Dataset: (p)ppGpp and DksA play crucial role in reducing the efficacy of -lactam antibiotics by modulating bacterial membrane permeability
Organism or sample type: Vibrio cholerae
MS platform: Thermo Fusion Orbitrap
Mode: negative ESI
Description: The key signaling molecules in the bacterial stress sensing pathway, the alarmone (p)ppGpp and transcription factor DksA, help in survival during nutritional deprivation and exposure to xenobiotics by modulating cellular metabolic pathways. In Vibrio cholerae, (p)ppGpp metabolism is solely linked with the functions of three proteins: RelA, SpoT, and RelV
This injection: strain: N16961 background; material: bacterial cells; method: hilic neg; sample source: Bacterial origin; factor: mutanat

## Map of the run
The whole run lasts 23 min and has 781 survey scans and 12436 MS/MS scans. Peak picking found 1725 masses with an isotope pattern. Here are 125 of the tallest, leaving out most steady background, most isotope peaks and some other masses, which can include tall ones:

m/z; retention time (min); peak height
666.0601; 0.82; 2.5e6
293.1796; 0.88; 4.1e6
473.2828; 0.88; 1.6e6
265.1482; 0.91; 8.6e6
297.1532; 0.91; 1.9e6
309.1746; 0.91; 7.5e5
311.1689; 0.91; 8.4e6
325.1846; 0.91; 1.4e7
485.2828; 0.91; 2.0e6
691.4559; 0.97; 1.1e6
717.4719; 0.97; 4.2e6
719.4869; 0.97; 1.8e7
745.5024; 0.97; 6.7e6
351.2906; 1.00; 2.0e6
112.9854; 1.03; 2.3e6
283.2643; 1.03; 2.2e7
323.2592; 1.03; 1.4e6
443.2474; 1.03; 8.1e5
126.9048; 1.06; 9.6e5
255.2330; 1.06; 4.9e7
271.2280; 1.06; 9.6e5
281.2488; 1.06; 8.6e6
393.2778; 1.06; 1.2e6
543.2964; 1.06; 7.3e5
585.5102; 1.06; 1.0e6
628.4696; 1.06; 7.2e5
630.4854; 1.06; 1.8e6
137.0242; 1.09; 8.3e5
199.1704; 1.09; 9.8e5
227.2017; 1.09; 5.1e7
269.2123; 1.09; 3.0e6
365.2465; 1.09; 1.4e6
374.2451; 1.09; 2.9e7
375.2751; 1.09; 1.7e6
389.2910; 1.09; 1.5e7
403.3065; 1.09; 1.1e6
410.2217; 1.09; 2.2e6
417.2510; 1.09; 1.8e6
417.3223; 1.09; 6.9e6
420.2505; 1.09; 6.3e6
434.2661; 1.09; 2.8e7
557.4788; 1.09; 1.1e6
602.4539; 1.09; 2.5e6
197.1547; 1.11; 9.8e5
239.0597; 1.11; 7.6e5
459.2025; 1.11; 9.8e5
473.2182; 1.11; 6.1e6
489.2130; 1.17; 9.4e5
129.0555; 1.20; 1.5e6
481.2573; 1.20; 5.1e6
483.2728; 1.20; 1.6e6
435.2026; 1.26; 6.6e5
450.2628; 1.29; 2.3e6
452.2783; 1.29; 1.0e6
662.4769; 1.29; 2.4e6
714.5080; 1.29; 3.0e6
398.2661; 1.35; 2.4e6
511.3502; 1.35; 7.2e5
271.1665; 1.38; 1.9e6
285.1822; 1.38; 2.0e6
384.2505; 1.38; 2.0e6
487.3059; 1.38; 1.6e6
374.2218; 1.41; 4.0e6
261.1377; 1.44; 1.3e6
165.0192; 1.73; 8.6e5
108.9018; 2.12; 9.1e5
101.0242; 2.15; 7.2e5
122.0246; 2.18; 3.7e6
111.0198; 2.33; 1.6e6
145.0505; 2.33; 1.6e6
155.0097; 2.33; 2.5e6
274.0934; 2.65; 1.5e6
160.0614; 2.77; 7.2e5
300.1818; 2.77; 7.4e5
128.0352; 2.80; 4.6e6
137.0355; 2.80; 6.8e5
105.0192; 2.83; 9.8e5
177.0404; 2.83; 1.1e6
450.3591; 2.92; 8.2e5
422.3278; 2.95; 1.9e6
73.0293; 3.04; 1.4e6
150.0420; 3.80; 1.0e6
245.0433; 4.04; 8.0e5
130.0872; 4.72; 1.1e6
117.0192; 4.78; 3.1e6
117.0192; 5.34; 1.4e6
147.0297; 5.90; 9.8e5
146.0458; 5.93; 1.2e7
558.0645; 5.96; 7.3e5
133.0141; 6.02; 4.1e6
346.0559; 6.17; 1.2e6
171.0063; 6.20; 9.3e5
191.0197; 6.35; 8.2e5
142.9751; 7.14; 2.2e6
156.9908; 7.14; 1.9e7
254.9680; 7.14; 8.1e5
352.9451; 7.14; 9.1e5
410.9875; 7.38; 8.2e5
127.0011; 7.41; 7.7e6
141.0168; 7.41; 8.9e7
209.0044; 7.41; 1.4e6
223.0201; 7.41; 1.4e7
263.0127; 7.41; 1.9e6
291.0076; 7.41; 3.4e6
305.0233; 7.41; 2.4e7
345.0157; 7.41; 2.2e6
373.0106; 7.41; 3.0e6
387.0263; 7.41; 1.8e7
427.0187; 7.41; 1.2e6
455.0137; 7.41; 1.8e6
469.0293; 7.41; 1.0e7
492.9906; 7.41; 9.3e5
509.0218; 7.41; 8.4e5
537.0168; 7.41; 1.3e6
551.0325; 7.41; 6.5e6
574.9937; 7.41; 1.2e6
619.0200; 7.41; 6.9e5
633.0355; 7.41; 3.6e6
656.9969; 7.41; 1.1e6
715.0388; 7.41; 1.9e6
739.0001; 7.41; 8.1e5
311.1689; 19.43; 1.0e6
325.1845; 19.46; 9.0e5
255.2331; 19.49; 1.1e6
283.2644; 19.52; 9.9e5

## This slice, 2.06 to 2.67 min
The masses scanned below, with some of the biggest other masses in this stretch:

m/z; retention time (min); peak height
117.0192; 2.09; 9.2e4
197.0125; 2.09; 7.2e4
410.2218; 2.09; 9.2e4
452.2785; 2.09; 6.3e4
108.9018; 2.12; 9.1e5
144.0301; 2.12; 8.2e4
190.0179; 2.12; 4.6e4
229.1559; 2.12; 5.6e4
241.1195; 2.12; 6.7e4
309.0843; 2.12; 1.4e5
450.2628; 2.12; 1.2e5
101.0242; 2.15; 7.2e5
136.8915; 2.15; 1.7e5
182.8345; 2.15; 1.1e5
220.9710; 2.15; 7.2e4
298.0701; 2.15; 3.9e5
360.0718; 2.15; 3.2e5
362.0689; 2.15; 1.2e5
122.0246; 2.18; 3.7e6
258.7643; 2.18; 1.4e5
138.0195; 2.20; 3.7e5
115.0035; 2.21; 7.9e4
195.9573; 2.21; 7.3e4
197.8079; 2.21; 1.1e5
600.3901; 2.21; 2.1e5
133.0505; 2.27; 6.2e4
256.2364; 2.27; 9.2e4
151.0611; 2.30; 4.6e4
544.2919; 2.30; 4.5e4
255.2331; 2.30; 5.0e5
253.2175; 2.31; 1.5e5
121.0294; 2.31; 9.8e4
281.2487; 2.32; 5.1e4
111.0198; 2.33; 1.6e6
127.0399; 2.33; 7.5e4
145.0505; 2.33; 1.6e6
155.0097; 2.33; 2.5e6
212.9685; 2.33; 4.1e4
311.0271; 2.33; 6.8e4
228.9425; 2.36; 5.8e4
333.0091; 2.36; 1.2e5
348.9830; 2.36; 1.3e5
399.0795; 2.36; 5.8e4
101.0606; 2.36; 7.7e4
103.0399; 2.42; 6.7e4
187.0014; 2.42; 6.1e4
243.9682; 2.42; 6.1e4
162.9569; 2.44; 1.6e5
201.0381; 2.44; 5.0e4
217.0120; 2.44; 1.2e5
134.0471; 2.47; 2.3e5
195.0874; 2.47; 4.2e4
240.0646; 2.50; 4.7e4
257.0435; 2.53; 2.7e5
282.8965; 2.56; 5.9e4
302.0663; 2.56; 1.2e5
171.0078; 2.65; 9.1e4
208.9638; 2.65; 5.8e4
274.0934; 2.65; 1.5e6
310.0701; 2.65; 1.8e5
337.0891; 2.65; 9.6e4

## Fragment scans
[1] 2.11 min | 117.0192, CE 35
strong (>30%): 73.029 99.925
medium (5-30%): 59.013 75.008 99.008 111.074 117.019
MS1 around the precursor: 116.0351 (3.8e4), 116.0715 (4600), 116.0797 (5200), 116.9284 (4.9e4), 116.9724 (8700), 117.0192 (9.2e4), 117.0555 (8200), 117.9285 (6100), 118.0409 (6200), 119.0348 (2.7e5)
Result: Ion formula C4H5O4-; adduct and structure open.
Peaks:
  59.013 = C2H3O2- (C2H2O2 lost)
  73.029 = C3H5O2- (CO2 lost)
  75.008 = C2H3O3- (C2H2O lost)
  99.008 = C4H3O3- (H2O lost)
  117.019 = precursor

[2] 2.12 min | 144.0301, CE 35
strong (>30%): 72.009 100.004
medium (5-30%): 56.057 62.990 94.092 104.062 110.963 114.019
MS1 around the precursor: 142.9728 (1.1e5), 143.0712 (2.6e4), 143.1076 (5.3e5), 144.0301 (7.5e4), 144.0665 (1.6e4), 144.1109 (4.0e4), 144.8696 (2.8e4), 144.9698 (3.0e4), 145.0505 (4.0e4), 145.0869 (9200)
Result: Best ion formula, uncertain: C5H6NO4-.
Peaks:
  72.009 = C2H2NO2- (C3H4O2 lost)
  100.004 = C3H2NO3- (C2H4O lost)
  114.019 = C4H4NO3- (CH2O lost)

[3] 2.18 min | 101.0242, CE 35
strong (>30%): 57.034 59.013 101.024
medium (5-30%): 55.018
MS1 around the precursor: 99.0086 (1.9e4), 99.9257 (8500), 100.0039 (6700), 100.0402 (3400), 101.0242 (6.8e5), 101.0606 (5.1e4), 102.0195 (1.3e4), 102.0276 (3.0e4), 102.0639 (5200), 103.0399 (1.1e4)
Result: Ion formula C4H5O3-; adduct and structure open.
Peaks:
  55.018 = C3H3O- (CH2O2 lost)
  57.034 = C3H5O- (CO2 lost)
  59.013 = C2H3O2- (C2H2O lost)
  101.024 = precursor

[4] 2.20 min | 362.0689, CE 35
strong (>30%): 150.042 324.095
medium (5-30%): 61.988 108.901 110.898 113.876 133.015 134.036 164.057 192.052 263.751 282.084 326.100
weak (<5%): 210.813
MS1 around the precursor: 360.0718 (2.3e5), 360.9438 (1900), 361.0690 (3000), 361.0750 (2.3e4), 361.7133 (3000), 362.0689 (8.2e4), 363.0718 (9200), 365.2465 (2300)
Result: Ion C12H15ClN5O6-, likely [M+Cl]- of C12H15N5O6; structure open. Likely class: Purine nucleosides. The selected precursor is its M+2 isotope peak.

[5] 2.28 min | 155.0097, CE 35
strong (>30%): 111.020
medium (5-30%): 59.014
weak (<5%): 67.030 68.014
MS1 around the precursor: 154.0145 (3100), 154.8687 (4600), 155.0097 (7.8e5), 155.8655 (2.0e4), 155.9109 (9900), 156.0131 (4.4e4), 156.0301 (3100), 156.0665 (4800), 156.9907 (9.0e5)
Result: Ion C5H3N2O4-, likely [M-H]- of C5H4N2O4; structure open.
Peaks:
  59.014 = C2H3O2- (C3N2O2 lost)
  111.020 = C4H3N2O2- (CO2 lost)
Chance of each structure for C5H4N2O4 [M-H]-:
  Orotic acid, O=C(O)c1cc(O)nc(O)n1, p=0.15
  something else, p=0.85

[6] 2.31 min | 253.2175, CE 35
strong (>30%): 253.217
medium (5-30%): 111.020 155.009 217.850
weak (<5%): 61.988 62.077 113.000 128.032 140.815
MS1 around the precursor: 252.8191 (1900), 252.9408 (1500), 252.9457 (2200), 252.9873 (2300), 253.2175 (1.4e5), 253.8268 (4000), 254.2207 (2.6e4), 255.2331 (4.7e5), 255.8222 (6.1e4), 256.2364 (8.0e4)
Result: Best ion formula, uncertain: C16H29O2-. This scan alone may not settle the call.

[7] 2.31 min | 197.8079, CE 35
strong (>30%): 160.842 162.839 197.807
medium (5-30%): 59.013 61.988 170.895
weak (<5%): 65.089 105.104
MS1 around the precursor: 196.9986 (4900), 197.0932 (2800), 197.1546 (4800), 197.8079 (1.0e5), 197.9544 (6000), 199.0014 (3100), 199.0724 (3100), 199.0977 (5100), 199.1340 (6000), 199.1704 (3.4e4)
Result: Reads as inorganic or metal-containing ion.

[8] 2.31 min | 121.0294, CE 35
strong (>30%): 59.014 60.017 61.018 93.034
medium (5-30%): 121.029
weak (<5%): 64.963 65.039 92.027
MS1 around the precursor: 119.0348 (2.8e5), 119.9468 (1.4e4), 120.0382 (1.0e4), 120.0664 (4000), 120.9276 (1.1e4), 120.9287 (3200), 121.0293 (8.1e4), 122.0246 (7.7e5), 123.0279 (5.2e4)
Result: Ion C7H5O2-, likely [M-H]- of C7H6O2; structure open.

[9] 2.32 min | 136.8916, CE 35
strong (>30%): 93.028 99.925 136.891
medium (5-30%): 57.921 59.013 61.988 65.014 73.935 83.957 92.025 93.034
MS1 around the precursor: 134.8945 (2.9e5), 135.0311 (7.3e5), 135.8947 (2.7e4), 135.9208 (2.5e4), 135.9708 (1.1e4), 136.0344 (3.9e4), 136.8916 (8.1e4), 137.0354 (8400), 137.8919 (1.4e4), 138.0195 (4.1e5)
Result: Reads as inorganic or metal-containing ion. This scan alone may not settle the call.

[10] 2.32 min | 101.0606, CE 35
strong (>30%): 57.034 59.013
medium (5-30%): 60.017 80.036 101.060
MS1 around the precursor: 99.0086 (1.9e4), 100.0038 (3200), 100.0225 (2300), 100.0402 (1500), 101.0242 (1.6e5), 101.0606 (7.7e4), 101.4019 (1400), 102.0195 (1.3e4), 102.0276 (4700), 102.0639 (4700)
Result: Ion C5H9O2-, likely [M-H]- of C5H10O2; structure open. The spectrum may be mixed.
Peaks:
  57.034 = C3H5O- (C2H4O lost)
  59.013 = C2H3O2- (C3H6 lost)
  101.060 = precursor
Chance of each structure for C5H10O2 [M-H]-:
  isovalerate, CC(C)CC(=O)O, p=0.31
  Propyl acetate, CCCOC(C)=O, p=0.11
  Isopropyl acetate, CC(=O)OC(C)C, p=0.07
  Pivalic acid, CC(C)(C)C(=O)O, p=0.05
  Methyl isobutyrate, COC(=O)C(C)C, p=0.04
  something else, p=0.42

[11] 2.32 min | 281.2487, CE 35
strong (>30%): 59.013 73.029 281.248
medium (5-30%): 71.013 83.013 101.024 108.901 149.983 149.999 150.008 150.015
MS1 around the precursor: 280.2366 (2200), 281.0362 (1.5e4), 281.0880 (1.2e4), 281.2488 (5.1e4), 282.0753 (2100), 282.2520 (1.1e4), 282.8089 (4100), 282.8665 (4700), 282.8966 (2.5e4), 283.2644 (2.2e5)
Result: A weak lead: FA 18:1, C18H34O2, [M-H]-.
Peaks:
  59.013 = C2H3O2-
  71.013 = C3H3O2-
  73.029 = C3H5O2-
  83.013 = C4H3O2-
  281.248 = precursor

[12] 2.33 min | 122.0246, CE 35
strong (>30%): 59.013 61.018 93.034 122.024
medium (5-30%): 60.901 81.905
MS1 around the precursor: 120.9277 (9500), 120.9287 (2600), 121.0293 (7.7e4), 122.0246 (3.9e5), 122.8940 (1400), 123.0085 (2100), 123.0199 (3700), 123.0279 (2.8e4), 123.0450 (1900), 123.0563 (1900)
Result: Best ion formula, uncertain: C6H4NO2-.

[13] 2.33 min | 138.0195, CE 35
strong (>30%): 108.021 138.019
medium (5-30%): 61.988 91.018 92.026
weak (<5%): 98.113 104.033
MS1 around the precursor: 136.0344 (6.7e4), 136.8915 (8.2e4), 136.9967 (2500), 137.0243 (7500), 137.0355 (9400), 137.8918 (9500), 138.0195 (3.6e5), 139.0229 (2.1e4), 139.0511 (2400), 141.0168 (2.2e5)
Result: Ion formula C6H4NO3-; adduct and structure open.

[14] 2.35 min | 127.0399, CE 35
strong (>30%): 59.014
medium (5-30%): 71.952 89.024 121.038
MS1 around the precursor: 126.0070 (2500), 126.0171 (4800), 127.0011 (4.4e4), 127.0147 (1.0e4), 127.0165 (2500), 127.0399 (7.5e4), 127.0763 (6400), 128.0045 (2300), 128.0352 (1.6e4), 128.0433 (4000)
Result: Ion formula C6H7O3-; adduct and structure open.
Peaks:
  59.014 = C2H3O2- (C4H4O lost)
  89.024 = C3H5O3- (C3H2 lost)

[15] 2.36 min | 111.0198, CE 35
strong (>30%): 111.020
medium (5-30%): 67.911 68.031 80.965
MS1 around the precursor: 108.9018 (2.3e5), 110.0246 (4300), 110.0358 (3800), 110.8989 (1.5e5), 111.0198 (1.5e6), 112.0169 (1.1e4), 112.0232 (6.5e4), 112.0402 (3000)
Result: Elutes with scan 5, whose fragments include this mass, so it may be a piece broken off in the ion source. From this scan alone: Ion formula C4H3N2O2-; adduct and structure open. May be an in-source fragment.

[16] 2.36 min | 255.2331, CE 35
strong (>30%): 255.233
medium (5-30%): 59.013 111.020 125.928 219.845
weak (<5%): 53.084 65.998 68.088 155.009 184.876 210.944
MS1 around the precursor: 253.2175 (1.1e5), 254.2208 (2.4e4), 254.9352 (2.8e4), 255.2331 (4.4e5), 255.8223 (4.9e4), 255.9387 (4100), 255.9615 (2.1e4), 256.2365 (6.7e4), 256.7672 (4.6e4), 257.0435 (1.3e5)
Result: Ion C16H31O2-, likely [M-H]- of C16H32O2; structure open.

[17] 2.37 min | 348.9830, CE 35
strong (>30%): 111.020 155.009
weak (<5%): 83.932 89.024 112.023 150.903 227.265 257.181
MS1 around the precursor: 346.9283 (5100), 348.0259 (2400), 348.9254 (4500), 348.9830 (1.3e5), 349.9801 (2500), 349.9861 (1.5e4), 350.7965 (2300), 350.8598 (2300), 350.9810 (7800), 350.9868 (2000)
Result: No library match. Candidate ion formulas, none certain: C8H6N4O10P- 0.50. Top candidate: [M-H]- of C8H7N4O10P. If C8H6N4O10P-: assigned product ions: 155.009 C5H3N2O4-, 111.020 C4H3N2O2-.

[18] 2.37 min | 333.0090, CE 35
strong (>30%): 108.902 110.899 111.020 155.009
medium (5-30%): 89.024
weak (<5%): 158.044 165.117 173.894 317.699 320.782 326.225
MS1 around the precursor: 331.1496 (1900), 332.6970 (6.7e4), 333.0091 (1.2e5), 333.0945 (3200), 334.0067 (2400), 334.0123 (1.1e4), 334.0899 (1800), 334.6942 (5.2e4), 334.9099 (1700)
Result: Elutes with scan 5, and together they fit one molecule, C5H4N2O4, as [M-H]- there and [2M+Na-2H]- here. So this ion is probably C10H6N4NaO8-.
Peaks:
  111.020 = C4H3N2O2-
  155.009 = C5H3N2O4-

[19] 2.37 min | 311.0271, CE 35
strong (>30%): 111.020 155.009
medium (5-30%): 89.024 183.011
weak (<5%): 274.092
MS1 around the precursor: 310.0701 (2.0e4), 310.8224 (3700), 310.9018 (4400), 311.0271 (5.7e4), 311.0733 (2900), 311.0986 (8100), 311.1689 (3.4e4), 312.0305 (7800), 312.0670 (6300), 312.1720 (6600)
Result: Appears at about the same time as scan 5, and together they fit one molecule, C5H4N2O4, as [M-H]- there and [2M-H]- here. That would make the ion C10H7N4O8-.
Peaks:
  111.020 = C4H3N2O2-
  155.009 = C5H3N2O4-

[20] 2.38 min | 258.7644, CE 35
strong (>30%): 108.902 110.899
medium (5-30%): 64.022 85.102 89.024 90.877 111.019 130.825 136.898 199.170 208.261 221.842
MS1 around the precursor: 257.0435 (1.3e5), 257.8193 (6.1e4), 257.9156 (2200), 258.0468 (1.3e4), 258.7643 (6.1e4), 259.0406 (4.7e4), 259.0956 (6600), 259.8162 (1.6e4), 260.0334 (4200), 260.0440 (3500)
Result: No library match. No formula scored well. The spectrum may be mixed.

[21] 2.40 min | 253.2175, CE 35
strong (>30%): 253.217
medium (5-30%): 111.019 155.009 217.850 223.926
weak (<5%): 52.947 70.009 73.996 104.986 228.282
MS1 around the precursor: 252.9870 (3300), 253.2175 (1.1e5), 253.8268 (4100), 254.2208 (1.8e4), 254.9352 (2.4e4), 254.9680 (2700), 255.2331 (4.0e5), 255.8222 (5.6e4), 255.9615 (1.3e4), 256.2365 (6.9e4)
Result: Best ion formula, uncertain: C16H29O2-.

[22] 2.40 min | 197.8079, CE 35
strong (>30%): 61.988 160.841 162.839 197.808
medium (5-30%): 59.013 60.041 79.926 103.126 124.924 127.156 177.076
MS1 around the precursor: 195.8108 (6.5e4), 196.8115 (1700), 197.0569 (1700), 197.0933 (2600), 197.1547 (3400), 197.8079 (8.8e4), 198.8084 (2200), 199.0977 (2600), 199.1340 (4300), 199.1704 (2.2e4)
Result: Reads as inorganic or metal-containing ion. This scan alone may not settle the call.

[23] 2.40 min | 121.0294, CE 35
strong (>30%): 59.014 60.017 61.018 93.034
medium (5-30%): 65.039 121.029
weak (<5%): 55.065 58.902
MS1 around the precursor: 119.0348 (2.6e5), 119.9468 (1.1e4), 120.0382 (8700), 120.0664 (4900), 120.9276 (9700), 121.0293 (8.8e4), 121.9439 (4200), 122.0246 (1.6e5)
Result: Ion C7H5O2-, likely [M-H]- of C7H6O2; structure open.

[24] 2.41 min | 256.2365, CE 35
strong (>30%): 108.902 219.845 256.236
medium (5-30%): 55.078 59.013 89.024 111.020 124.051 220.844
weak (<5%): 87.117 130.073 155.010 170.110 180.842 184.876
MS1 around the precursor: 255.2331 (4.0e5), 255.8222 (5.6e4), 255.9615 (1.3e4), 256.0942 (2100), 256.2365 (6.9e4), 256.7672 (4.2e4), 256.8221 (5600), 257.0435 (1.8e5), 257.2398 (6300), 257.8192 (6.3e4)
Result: Ion formula C16H31O2-; adduct and structure open. The selected precursor is its M+1 isotope peak. The spectrum may be mixed.

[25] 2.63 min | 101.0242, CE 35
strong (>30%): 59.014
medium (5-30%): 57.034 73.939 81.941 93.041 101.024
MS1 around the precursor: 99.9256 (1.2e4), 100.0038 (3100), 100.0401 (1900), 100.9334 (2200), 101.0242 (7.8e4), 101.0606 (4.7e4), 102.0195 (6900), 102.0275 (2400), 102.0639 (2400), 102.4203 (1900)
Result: Ion formula C4H5O3-; adduct and structure open.
Peaks:
  57.034 = C3H5O- (CO2 lost)
  59.014 = C2H3O2- (C2H2O lost)
  101.024 = precursor

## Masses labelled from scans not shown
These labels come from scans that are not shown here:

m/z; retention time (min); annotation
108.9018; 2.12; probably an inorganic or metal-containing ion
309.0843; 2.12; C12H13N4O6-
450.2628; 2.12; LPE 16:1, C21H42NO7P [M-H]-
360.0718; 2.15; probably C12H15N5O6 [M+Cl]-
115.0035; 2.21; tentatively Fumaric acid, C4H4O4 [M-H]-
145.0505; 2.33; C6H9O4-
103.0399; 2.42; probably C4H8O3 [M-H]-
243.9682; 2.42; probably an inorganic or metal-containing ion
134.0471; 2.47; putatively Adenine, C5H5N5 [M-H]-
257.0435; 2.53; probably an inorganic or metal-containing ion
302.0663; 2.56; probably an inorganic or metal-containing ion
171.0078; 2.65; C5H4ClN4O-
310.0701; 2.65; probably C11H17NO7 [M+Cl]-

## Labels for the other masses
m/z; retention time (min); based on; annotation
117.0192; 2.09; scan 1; C4H5O4-
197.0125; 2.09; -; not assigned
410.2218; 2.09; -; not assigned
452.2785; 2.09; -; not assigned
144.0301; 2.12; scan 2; tentatively C5H6NO4-
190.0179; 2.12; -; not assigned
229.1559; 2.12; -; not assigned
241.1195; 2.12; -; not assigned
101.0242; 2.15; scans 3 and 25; C4H5O3-
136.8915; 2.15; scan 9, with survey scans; probably an isotope peak of 134.8945
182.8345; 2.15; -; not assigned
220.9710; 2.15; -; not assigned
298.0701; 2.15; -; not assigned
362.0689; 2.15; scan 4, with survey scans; probably an isotope peak of 360.0718
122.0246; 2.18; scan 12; tentatively C6H4NO2-
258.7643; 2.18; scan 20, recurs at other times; not assigned (perhaps background, or a peak's tail)
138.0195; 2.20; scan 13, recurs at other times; probably C6H4NO3- (perhaps background, or a peak's tail)
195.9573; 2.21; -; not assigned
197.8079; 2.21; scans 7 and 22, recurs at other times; probably an inorganic or metal-containing ion (perhaps background, or a peak's tail)
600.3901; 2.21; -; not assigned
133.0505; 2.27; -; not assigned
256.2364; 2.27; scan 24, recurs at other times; perhaps an isotope peak of C16H31O2- (perhaps background, or a peak's tail)
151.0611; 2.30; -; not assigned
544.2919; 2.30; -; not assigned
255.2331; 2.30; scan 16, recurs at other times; probably C16H32O2 [M-H]- (perhaps background, or a peak's tail)
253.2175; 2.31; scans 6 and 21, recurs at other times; tentatively C16H29O2- (perhaps background, or a peak's tail)
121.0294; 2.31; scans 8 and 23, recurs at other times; probably C7H6O2 [M-H]- (perhaps background, or a peak's tail)
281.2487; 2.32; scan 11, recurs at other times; tentatively FA 18:1, C18H34O2 [M-H]- (perhaps background, or a peak's tail)
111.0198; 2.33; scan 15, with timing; C4H3N2O2-, probably an in-source fragment of the molecule that gives 155.0097 (C5H4N2O4)
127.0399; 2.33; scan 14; C6H7O3-
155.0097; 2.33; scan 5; probably C5H4N2O4 [M-H]-
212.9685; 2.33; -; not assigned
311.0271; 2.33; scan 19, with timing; probably [2M-H]- of the molecule that gives 155.0097 (C5H4N2O4)
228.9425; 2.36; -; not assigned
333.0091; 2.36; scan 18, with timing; probably [2M+Na-2H]- of the molecule that gives 155.0097 (C5H4N2O4)
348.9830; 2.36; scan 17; not assigned
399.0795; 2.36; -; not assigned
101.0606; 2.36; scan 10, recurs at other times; probably C5H10O2 [M-H]- (the spectrum may be mixed) (perhaps background, or a peak's tail)
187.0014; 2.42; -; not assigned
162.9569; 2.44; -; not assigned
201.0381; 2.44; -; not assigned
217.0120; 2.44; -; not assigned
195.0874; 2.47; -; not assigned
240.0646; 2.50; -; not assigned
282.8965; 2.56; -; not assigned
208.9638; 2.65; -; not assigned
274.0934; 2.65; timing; probably [M-H]- of the molecule that gives 310.0701 (C11H17NO7)
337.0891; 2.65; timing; probably [M+NO3]- of the molecule that gives 310.0701 (C11H17NO7)

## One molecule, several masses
- At 2.33 min, 4 masses probably come from one molecule, C5H4N2O4: 155.0097 [M-H]-, 311.0271 [2M-H]-, 333.0091 [2M+Na-2H]- and 111.0198 fragment.
- At 2.65 min, 3 masses probably come from one molecule, C11H17NO7: 310.0701 [M+Cl]-, 274.0934 [M-H]- and 337.0891 [M+NO3]-.